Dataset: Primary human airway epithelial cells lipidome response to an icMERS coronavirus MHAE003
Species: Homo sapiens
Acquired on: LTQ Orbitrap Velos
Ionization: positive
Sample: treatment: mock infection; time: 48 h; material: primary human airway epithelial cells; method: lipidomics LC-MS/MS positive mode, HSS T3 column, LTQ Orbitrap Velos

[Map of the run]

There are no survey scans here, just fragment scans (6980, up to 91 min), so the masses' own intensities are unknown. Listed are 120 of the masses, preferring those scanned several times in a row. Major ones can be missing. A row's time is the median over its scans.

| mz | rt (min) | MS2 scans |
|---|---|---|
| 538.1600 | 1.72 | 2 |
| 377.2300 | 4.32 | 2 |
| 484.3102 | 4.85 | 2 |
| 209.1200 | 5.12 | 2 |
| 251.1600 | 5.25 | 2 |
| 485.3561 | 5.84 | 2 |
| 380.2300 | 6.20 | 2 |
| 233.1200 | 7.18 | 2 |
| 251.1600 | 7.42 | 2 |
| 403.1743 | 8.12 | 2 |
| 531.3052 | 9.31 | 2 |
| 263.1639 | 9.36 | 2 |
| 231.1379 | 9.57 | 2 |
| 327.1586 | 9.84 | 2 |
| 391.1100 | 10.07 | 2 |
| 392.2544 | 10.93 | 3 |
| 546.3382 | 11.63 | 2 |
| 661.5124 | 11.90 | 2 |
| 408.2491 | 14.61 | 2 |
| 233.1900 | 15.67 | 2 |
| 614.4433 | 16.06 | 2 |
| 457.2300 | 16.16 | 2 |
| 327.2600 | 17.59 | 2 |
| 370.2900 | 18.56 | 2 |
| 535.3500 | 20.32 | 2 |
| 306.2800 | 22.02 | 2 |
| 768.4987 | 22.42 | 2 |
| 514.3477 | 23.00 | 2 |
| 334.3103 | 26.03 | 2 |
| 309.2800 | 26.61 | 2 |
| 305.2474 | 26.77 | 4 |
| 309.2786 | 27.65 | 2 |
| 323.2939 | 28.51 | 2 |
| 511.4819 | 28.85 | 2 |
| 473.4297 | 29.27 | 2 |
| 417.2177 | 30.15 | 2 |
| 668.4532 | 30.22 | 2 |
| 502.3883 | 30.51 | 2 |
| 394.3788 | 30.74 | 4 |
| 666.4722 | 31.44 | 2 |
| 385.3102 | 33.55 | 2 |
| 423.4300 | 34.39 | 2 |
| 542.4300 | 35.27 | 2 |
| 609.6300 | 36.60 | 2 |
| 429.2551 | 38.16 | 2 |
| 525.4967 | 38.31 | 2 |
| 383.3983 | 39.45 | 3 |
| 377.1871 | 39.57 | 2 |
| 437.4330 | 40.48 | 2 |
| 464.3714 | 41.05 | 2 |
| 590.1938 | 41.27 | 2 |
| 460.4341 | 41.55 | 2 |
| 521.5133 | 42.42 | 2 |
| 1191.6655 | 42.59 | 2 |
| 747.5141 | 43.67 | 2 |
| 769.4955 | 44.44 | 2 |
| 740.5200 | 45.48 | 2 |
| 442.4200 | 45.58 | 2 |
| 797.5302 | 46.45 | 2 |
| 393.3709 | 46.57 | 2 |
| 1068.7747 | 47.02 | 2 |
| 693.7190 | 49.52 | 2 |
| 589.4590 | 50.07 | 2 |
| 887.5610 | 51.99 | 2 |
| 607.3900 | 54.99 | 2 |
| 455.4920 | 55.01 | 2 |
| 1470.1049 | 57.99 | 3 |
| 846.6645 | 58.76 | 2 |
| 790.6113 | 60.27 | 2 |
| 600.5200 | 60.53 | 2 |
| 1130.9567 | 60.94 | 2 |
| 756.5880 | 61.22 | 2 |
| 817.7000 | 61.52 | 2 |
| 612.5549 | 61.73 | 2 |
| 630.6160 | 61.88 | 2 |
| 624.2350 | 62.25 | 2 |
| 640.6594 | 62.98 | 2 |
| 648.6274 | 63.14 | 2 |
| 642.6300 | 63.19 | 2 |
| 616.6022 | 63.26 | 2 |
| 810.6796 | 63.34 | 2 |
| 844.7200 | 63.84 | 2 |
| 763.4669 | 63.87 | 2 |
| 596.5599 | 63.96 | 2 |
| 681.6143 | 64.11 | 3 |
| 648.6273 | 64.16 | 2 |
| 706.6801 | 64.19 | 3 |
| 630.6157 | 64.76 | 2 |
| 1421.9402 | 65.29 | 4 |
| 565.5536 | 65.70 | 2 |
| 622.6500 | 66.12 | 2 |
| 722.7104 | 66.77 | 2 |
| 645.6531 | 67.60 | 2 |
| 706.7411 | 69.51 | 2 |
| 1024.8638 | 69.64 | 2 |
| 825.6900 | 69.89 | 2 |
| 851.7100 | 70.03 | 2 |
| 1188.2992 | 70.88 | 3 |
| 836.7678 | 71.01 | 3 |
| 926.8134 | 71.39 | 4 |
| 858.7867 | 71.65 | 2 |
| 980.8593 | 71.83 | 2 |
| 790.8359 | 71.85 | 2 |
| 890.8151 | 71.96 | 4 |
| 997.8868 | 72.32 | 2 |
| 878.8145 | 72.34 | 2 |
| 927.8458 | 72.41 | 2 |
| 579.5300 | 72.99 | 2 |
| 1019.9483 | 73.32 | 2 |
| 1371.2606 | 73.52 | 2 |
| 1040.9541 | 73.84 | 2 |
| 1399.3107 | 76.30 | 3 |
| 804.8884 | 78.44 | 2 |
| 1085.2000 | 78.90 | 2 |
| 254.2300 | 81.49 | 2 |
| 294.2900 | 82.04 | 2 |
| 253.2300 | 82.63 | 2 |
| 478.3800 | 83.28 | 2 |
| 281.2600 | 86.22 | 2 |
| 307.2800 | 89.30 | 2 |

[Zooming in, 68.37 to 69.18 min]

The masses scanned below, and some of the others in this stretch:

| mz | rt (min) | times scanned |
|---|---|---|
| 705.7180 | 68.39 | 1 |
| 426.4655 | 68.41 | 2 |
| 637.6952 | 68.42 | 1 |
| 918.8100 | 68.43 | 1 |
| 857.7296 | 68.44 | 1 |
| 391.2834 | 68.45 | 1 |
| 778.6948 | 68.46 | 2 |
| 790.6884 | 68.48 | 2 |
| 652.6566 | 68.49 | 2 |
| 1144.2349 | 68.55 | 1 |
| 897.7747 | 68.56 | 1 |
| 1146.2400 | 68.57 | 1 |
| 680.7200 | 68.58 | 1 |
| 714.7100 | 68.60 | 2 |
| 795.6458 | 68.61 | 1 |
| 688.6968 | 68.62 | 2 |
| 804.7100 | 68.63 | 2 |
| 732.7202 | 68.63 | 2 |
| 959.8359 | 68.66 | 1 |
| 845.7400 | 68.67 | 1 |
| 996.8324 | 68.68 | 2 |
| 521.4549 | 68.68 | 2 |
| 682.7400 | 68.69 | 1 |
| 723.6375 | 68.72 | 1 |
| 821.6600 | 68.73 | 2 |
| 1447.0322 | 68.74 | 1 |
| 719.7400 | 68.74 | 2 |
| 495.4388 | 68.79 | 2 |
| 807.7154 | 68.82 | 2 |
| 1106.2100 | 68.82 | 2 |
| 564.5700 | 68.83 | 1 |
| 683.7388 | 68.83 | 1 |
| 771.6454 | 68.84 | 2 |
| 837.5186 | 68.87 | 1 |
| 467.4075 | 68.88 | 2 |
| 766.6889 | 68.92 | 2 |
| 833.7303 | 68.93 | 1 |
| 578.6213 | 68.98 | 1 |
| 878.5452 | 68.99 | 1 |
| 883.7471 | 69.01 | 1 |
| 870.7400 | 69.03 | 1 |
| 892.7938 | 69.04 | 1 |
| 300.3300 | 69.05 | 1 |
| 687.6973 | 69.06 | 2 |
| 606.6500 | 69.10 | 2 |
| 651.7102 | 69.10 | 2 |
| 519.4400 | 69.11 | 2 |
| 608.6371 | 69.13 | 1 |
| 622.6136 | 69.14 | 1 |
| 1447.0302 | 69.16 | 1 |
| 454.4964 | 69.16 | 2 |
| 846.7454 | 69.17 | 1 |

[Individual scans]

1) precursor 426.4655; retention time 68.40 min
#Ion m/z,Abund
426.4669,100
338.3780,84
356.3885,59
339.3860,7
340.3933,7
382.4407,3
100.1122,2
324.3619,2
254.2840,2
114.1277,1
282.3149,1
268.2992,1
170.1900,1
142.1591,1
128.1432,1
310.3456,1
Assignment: The ion is C28H60NO+. Likely class: Organonitrogen compounds.
Peaks:
426.4669 = precursor
356.3885 = C23H50NO+ (loss of C5H10)
340.3933 = C23H50N+ (loss of C5H10O)
338.3780 = C23H48N+ (loss of C5H12O)

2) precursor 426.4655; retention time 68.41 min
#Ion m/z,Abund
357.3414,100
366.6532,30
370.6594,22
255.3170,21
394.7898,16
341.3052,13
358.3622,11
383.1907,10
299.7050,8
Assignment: The ion is C28H60NO+. This scan alone may not settle the call. Some main peaks are unassigned, so the spectrum may be mixed.

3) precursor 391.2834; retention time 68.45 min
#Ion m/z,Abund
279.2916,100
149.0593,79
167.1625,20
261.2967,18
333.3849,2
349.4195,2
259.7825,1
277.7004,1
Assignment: Best ion formula, uncertain: C24H39O4+. Some main peaks are unassigned, so the spectrum may be mixed.

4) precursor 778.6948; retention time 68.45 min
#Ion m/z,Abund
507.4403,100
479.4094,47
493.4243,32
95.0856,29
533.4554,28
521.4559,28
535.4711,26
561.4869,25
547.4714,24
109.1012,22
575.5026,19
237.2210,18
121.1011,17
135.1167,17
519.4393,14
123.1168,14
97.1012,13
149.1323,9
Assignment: Likely formula C48H88O6 ([M+NH4]+, ion C48H92NO6+). Likely class: Glycerolipids.
Peaks:
575.5026 = C37H67O4+
561.4869 = C36H65O4+
547.4714 = C35H63O4+
535.4711 = C34H63O4+
533.4554 = C34H61O4+
521.4559 = C33H61O4+
519.4393 = C33H59O4+
507.4403 = C32H59O4+
493.4243 = C31H57O4+
479.4094 = C30H55O4+
237.2210 = C16H29O+
149.1323 = C11H17+
135.1167 = C10H15+
123.1168 = C9H15+
121.1011 = C9H13+
109.1012 = C8H13+
97.1012 = C7H13+
95.0856 = C7H11+

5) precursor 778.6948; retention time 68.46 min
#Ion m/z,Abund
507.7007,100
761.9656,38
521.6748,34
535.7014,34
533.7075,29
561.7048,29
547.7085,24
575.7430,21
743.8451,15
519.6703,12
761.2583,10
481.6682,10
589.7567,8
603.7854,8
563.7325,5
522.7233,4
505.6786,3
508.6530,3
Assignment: The ion is C48H92NO6+. This scan alone may not settle the call. Some main peaks are unassigned, so the spectrum may be mixed.

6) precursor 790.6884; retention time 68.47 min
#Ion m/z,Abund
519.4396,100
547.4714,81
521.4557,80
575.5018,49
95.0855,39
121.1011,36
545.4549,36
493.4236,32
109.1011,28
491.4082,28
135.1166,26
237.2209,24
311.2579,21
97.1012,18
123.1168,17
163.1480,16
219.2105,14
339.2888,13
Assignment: triacylglycerol; TG 46:3; C49H88O6; [M+NH4]+.
Peaks:
575.5018 = C37H67O4+
547.4714 = C35H63O4+
545.4549 = C35H61O4+
521.4557 = C33H61O4+
519.4396 = C33H59O4+
493.4236 = C31H57O4+
491.4082 = C31H55O4+
339.2888 = C21H39O3+
311.2579 = C19H35O3+
237.2209 = C16H29O+
219.2105 = C16H27+
163.1480 = C12H19+
135.1166 = C10H15+
123.1168 = C9H15+
121.1011 = C9H13+
109.1011 = C8H13+
97.1012 = C7H13+
95.0855 = C7H11+

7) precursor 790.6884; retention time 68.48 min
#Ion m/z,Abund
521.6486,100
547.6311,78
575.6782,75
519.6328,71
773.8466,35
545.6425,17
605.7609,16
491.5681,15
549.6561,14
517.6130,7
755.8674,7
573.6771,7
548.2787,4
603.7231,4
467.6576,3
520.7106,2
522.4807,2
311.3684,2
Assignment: The ion is C49H92NO6+. This scan alone may not settle the call.

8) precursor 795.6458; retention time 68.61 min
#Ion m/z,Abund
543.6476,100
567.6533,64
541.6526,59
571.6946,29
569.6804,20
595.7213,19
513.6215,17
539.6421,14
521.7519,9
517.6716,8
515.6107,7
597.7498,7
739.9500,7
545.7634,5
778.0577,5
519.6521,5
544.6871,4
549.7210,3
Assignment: The ion is C49H88NaO6+. This ion alone may not settle the call.

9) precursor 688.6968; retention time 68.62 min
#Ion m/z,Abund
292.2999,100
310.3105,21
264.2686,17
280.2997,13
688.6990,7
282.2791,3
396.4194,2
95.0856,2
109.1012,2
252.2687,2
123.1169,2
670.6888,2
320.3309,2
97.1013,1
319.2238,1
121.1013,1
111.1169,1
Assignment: Tentatively the lipid Cer 46:1;O2 (C46H91NO3, [M+H-H2O]+).
Peaks:
688.6990 = precursor
310.3105 = C20H40NO+
292.2999 = C20H38N+
280.2997 = C19H38N+
264.2686 = C18H34N+

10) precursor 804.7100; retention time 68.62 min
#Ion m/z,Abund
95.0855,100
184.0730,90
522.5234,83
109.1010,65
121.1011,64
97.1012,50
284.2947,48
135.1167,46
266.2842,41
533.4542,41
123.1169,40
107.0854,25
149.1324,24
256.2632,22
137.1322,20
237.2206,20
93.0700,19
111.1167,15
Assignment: Level 4: C50H94NO6+.
Peaks:
533.4542 = C34H61O4+
522.5234 = C34H68NO2+
284.2947 = C18H38NO+
266.2842 = C18H36N+
256.2632 = C16H34NO+
237.2206 = C16H29O+
149.1324 = C11H17+
137.1322 = C10H17+
135.1167 = C10H15+
123.1169 = C9H15+
121.1011 = C9H13+
111.1167 = C8H15+
109.1010 = C8H13+
107.0854 = C8H11+
97.1012 = C7H13+
95.0855 = C7H11+
93.0700 = C7H9+

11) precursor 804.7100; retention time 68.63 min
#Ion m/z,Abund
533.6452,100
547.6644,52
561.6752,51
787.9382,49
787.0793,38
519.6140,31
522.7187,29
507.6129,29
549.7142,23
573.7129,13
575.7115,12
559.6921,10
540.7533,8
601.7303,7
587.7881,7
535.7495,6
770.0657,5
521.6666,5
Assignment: The ion is C50H94NO6+. This scan alone may not settle the call.

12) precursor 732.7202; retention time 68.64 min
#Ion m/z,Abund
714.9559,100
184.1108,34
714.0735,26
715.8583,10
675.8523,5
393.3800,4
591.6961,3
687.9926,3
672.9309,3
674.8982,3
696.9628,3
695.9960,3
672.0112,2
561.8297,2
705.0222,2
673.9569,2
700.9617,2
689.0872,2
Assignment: Best ion formula, uncertain: C48H94NO3+. This ion alone may not settle the call.

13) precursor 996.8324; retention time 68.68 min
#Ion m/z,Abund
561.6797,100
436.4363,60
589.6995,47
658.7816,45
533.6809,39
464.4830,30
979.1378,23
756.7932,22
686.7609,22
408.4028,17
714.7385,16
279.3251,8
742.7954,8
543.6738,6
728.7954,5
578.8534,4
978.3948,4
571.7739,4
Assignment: Best ion formula, uncertain: C59H115NO8P+. This scan alone may not settle the call.

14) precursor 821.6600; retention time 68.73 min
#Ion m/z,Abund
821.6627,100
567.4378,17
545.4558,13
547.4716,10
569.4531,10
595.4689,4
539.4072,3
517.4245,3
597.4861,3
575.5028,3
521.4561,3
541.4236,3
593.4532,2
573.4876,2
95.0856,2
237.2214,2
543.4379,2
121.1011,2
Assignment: Best ion formula, uncertain: C51H90NaO6+.
Peaks:
821.6627 = precursor
593.4532 = C37H62NaO4+
237.2214 = C16H29O+
121.1011 = C9H13+
95.0856 = C7H11+

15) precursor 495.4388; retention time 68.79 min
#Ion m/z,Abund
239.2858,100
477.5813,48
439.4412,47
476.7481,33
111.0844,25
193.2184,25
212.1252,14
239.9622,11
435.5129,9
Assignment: The ion is C31H59O4+. This scan alone may not settle the call.

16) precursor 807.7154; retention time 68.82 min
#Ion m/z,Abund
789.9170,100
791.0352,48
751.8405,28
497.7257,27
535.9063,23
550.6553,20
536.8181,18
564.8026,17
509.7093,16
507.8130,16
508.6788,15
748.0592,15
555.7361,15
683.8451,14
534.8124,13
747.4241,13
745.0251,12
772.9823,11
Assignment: Best ion formula, uncertain: C49H95N2O6+. This ion alone may not settle the call.

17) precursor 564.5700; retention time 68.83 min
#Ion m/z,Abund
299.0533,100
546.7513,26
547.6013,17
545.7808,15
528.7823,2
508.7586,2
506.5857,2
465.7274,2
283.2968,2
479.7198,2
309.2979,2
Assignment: Best ion formula, uncertain: C37H74NO2+. This scan alone may not settle the call.

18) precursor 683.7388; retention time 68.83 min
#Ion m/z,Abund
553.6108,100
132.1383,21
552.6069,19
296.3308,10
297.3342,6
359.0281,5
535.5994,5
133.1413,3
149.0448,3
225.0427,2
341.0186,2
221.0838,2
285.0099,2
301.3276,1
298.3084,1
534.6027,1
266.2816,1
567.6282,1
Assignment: Reads as inorganic or metal-containing ion. This scan alone may not settle the call.

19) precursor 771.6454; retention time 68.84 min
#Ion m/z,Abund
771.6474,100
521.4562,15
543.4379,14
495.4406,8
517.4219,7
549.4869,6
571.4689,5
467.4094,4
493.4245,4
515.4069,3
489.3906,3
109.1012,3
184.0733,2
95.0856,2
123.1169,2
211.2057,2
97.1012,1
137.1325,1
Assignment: Best ion formula, uncertain: C47H88NaO6+.
Peaks:
771.6474 = precursor
571.4689 = C35H64NaO4+
543.4379 = C33H60NaO4+
515.4069 = C31H56NaO4+
211.2057 = C14H27O+
137.1325 = C10H17+
123.1169 = C9H15+
109.1012 = C8H13+
97.1012 = C7H13+
95.0856 = C7H11+

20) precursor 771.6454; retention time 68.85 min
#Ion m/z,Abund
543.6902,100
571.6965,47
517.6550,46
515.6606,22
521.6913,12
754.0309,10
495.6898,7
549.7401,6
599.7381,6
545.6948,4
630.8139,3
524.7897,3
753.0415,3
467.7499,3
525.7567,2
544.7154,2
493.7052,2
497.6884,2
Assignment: The ion is C47H88NaO6+. This scan alone may not settle the call.

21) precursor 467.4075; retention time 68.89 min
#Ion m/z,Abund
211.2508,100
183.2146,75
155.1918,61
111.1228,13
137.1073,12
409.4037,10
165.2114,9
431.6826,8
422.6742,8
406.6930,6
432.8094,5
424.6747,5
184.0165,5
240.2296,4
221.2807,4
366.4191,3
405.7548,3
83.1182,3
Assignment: Best ion formula, uncertain: C29H55O4+. Possibly formed in the source. Some main peaks are unassigned, so the spectrum may be mixed.

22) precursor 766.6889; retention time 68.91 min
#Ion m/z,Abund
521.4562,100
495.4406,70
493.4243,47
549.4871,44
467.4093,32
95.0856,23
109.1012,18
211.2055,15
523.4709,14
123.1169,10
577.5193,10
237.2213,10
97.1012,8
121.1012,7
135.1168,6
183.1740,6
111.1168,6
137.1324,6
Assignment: Level 3: TG 44:1 | C47H88O6 | [M+NH4]+.
Peaks:
577.5193 = C37H69O4+
549.4871 = C35H65O4+
523.4709 = C33H63O4+
521.4562 = C33H61O4+
495.4406 = C31H59O4+
493.4243 = C31H57O4+
467.4093 = C29H55O4+
237.2213 = C16H29O+
211.2055 = C14H27O+
183.1740 = C12H23O+
137.1324 = C10H17+
135.1168 = C10H15+
123.1169 = C9H15+
121.1012 = C9H13+
111.1168 = C8H15+
109.1012 = C8H13+
97.1012 = C7H13+
95.0856 = C7H11+

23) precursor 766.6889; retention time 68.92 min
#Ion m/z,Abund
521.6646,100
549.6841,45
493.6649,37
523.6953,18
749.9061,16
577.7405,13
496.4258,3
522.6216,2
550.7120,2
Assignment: The ion is C47H92NO6+. This scan alone may not settle the call.

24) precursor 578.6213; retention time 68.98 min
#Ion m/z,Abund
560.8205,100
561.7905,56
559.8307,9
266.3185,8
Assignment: Best ion formula, uncertain: C39H80NO+. This scan alone may not settle the call.

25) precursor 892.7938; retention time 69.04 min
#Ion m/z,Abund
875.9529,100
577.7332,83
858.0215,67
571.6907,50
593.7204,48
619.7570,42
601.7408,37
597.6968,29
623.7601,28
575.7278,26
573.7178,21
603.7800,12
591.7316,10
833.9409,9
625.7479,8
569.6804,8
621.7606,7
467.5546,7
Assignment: Best ion formula, uncertain: C55H106NO7+. This scan alone may not settle the call.

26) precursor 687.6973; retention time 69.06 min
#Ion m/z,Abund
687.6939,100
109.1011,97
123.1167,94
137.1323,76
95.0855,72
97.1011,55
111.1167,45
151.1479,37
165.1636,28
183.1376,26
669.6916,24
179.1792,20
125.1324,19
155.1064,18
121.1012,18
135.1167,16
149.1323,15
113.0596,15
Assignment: Mass differences fit H2O to 669.6916. Candidate ion formulas, none certain: C47H91O2+ 0.78. If C47H91O2+: peaks explained: 669.6916 C47H89O+, 183.1376 C11H19O2+, 179.1792 C13H23+, 165.1636 C12H21+, 155.1064 C9H15O2+, 151.1479 C11H19+, 149.1323 C11H17+, 137.1323 C10H17+, 135.1167 C10H15+, 125.1324 C9H17+, 123.1167 C9H15+, 121.1012 C9H13+, 113.0596 C6H9O2+, 111.1167 C8H15+, 109.1011 C8H13+, 97.1011 C7H13+, 95.0855 C7H11+.

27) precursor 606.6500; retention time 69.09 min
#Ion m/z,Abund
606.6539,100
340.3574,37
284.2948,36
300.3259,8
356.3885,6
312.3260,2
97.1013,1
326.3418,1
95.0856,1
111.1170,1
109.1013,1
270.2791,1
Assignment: Best ion formula, uncertain: C41H84NO+.
Chance of each structure for C41H83NO [M+H]+:
CCCCCCCCCCCCCCCCCCCCCC(=O)NCCCCCCCCCCCCCCCCCCC (in silico): 7%
CCCCCCCCCCCCCCCCCCCCCCCNC(=O)CCCCCCCCCCCCCCCCC (in silico): 5%
something else: 88%
Peaks:
606.6539 = precursor
356.3885 = C23H50NO+
340.3574 = C22H46NO+
312.3260 = C20H42NO+
300.3259 = C19H42NO+
284.2948 = C18H38NO+

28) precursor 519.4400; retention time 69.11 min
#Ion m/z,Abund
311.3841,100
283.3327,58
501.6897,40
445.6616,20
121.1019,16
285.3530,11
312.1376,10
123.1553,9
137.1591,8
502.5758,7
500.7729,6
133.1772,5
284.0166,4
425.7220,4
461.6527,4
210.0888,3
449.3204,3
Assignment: Best ion formula, uncertain: C33H59O4+.

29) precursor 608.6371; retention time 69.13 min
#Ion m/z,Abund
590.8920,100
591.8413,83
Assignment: Reads as inorganic or metal-containing ion.

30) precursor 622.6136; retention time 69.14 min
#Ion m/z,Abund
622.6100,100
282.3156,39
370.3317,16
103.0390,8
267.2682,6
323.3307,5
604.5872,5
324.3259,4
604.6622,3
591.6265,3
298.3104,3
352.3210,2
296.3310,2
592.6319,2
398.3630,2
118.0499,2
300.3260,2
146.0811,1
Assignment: Best ion formula, uncertain: C40H80NO3+. This scan alone may not settle the call.
Peaks:
622.6100 = precursor
398.3630 = C24H48NO3+
370.3317 = C22H44NO3+
352.3210 = C22H42NO2+
324.3259 = C21H42NO+
323.3307 = C22H43O+
300.3260 = C19H42NO+
298.3104 = C19H40NO+
296.3310 = C20H42N+
282.3156 = C19H40N+
267.2682 = C18H35O+
118.0499 = C4H8NO3+
103.0390 = C4H7O3+

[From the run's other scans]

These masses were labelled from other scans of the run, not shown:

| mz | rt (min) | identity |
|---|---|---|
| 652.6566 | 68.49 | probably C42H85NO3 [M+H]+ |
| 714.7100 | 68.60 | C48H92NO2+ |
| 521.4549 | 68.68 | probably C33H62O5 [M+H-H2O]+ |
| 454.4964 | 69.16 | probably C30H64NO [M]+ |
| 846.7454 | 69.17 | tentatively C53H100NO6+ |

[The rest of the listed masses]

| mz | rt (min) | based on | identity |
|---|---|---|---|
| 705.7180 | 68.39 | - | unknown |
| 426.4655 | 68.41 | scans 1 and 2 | C28H60NO+ |
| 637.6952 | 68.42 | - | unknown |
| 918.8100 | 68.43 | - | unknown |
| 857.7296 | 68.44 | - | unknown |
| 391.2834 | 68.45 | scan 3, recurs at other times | tentatively C24H39O4+ (the spectrum may be mixed) (perhaps background, or a peak's tail) |
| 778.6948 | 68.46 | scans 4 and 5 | probably C48H88O6 [M+NH4]+ |
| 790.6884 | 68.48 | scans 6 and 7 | TG 46:3, C49H88O6 [M+NH4]+ |
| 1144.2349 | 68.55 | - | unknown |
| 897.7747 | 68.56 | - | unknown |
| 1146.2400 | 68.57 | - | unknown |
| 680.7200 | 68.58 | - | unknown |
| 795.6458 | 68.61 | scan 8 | probably C49H88NaO6+ |
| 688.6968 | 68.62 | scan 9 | tentatively Cer 46:1;O2, C46H91NO3 [M+H-H2O]+ |
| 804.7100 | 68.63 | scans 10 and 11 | C50H94NO6+ |
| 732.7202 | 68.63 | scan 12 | tentatively C48H94NO3+ |
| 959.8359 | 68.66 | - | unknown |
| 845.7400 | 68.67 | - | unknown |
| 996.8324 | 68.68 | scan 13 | tentatively C59H115NO8P+ |
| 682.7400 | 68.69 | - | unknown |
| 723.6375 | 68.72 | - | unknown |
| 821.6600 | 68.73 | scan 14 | tentatively C51H90NaO6+ |
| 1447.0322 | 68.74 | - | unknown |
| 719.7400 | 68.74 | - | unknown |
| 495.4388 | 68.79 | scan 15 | probably C31H59O4+ |
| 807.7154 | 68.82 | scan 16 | tentatively C49H95N2O6+ |
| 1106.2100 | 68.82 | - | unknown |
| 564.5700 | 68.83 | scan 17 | tentatively C37H74NO2+ |
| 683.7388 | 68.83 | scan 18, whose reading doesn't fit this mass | unknown |
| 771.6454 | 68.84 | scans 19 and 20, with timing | probably [M+Na]+ of the molecule that gives 766.6889 (TG 44:1) |
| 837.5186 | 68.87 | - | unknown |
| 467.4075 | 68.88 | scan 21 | tentatively C29H55O4+ (the spectrum may be mixed) |
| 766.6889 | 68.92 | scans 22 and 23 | TG 44:1, C47H88O6 [M+NH4]+ |
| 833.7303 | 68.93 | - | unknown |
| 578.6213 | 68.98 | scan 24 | tentatively C39H80NO+ |
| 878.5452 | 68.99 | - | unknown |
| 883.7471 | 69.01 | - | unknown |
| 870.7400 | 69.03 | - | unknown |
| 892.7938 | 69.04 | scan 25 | tentatively C55H106NO7+ |
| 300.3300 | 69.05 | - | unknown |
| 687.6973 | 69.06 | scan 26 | unknown |
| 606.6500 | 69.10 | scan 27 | tentatively C41H84NO+ |
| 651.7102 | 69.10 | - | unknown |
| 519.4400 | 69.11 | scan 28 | tentatively C33H59O4+ |
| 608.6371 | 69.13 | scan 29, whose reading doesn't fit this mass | unknown |
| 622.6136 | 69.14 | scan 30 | tentatively C40H80NO3+ |
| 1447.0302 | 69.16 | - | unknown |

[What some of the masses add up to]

- At 68.92 min, 2 masses probably come from one molecule, TG 44:1 (C47H88O6): 766.6889 [M+NH4]+ and 771.6454 [M+Na]+.